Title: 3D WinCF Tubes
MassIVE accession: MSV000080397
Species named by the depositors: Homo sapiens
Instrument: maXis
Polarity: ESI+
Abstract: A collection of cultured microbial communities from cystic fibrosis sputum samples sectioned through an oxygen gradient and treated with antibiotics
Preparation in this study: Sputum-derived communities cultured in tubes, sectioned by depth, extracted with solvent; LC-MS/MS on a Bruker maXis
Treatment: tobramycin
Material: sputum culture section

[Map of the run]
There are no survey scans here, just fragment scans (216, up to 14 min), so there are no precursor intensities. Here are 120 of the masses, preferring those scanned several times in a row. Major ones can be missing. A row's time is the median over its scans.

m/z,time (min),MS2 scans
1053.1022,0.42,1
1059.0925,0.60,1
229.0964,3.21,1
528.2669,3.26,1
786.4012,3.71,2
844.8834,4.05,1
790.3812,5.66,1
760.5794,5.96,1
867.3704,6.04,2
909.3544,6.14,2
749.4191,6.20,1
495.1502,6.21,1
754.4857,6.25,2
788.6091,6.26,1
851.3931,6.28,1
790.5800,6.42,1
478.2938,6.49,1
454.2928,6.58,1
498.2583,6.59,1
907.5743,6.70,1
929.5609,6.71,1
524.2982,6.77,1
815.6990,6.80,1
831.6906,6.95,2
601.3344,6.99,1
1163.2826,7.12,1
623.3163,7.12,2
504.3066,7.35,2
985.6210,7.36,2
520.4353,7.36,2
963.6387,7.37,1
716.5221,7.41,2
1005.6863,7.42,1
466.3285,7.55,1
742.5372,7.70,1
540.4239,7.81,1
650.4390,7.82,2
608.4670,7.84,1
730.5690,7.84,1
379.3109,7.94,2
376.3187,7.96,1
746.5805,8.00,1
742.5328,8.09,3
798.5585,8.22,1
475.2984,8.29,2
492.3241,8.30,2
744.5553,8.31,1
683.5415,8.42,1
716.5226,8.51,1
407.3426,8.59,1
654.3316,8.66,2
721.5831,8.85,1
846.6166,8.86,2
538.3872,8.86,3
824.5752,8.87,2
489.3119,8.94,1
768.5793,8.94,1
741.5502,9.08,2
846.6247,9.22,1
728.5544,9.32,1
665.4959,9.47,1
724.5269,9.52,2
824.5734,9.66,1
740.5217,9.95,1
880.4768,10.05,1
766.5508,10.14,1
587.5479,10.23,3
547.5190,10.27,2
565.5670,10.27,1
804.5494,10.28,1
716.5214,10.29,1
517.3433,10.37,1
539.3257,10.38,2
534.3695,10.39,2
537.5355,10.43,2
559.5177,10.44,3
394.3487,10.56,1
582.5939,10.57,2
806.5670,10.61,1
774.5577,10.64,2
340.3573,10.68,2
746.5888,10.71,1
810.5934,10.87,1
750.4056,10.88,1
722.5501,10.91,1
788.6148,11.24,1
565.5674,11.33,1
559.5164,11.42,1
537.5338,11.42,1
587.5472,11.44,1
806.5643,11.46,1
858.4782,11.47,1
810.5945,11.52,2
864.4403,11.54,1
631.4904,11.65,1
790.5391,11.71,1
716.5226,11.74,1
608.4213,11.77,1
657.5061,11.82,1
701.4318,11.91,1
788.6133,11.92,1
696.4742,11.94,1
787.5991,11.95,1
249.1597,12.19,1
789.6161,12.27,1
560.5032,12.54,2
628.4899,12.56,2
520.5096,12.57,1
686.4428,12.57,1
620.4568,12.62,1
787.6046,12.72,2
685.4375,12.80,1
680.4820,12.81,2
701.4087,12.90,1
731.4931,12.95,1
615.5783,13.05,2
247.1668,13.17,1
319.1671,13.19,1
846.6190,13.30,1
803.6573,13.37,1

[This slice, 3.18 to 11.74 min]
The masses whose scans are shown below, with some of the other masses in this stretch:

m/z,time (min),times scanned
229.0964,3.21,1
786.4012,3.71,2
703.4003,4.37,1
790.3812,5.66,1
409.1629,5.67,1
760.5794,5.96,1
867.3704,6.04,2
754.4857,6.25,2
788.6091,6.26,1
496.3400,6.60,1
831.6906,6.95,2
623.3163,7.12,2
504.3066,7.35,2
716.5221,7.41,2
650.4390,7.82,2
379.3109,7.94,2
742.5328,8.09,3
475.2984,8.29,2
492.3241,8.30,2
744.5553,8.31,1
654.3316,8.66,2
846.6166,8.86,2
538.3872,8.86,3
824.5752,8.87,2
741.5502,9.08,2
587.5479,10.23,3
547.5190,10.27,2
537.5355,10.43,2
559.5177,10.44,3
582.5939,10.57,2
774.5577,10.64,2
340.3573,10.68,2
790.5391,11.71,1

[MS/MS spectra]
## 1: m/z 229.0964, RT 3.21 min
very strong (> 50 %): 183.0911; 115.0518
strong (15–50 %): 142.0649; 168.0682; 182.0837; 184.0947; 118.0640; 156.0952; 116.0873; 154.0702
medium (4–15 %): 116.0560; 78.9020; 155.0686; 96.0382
Mass differences fit CH2O2 to 183.0911. Ion formula probably C13H13N2O2+. Some main peaks are unassigned, so the spectrum may be mixed.

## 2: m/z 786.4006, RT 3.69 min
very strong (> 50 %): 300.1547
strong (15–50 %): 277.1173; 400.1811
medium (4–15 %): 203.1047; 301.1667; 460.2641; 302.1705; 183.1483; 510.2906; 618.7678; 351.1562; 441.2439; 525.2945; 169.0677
Unassigned.

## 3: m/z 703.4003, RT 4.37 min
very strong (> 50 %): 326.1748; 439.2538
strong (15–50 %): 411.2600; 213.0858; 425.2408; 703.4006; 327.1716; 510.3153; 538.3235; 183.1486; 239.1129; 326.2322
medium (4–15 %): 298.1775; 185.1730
C35H55N6O9+; most likely C35H54N6O9 as [M+H]+. No structure assigned. A better scan would help confirm this.

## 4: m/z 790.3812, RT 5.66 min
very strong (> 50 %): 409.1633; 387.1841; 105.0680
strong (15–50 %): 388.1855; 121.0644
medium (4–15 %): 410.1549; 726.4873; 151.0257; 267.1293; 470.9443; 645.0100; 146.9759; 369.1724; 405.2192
Ion formula probably C44H56NO12+. This ion alone may not settle the call.

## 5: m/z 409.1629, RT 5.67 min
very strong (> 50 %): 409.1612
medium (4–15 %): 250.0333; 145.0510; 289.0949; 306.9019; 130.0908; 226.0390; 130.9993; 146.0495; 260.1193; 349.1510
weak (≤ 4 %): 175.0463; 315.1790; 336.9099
Ion formula probably C22H26NaO6+. A better scan would help confirm this.

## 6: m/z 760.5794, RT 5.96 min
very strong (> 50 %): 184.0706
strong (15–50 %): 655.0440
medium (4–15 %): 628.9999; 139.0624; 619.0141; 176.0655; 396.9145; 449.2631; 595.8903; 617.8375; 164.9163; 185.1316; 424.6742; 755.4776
Ion formula C42H83NO8P+; adduct and structure open. A better scan would help confirm this. Some main peaks are unassigned, so the spectrum may be mixed.

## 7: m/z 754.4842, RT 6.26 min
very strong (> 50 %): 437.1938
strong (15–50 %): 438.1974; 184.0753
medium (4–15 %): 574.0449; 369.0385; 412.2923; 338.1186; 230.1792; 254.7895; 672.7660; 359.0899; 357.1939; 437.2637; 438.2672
Candidate ion formulas, none certain: C37H73NO12P+, score 0.08.

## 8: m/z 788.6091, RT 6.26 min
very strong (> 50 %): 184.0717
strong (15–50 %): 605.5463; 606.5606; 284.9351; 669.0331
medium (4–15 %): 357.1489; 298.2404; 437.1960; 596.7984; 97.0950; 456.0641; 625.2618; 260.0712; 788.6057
Ion formula C44H87NO8P+; adduct and structure open. A better scan would help confirm this.

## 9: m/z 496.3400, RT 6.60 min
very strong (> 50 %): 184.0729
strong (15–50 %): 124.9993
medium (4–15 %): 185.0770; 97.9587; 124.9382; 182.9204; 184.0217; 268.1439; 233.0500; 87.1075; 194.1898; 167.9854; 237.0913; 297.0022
Ion formula C24H51NO7P+; adduct and structure open. Class: Glycerophospholipids.

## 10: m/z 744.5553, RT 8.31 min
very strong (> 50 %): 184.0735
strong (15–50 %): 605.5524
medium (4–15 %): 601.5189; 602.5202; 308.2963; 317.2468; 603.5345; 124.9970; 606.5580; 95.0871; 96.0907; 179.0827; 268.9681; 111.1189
Ion formula C41H79NO8P+; adduct and structure open. Class: Glycerophospholipids.

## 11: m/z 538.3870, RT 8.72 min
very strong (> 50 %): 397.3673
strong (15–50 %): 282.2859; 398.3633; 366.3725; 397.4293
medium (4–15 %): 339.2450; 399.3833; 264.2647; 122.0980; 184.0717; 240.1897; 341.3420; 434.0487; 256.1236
Ion formula probably C27H57NO7P+. Class: Glycerophospholipids.

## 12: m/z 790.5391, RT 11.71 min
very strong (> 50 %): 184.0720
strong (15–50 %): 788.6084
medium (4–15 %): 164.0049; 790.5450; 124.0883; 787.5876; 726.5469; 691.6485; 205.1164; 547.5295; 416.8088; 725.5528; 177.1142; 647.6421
Ion formula probably C45H77NO8P+. Class: Glycerophospholipids.

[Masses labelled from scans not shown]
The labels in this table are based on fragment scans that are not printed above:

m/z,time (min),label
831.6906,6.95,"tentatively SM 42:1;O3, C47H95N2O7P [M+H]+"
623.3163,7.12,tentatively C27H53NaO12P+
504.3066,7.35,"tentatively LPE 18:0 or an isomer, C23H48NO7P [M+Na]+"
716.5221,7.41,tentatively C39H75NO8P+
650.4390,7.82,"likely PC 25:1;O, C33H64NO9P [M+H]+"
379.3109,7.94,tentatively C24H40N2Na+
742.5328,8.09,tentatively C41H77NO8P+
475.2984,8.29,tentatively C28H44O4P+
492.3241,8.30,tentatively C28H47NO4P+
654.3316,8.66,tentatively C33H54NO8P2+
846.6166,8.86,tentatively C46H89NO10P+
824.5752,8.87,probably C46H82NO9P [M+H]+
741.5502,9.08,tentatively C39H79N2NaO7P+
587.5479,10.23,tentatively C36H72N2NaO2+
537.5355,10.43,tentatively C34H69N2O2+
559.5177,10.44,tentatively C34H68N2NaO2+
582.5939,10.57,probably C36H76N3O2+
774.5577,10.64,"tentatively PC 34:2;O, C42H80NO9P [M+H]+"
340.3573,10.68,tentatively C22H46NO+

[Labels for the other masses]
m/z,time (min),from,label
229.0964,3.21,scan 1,tentatively C13H13N2O2+ (the spectrum may be mixed)
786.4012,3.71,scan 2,no label
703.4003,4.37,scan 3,probably C35H54N6O9 [M+H]+
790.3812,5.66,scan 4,tentatively C44H56NO12+
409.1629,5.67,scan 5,tentatively C22H26NaO6+
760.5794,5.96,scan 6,probably C42H83NO8P+ (the spectrum may be mixed)
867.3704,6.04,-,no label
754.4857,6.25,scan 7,no label
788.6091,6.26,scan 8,probably C44H87NO8P+
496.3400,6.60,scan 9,C24H51NO7P+
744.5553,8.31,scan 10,C41H79NO8P+
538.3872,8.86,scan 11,tentatively C27H57NO7P+
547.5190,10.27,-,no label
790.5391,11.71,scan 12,tentatively C45H77NO8P+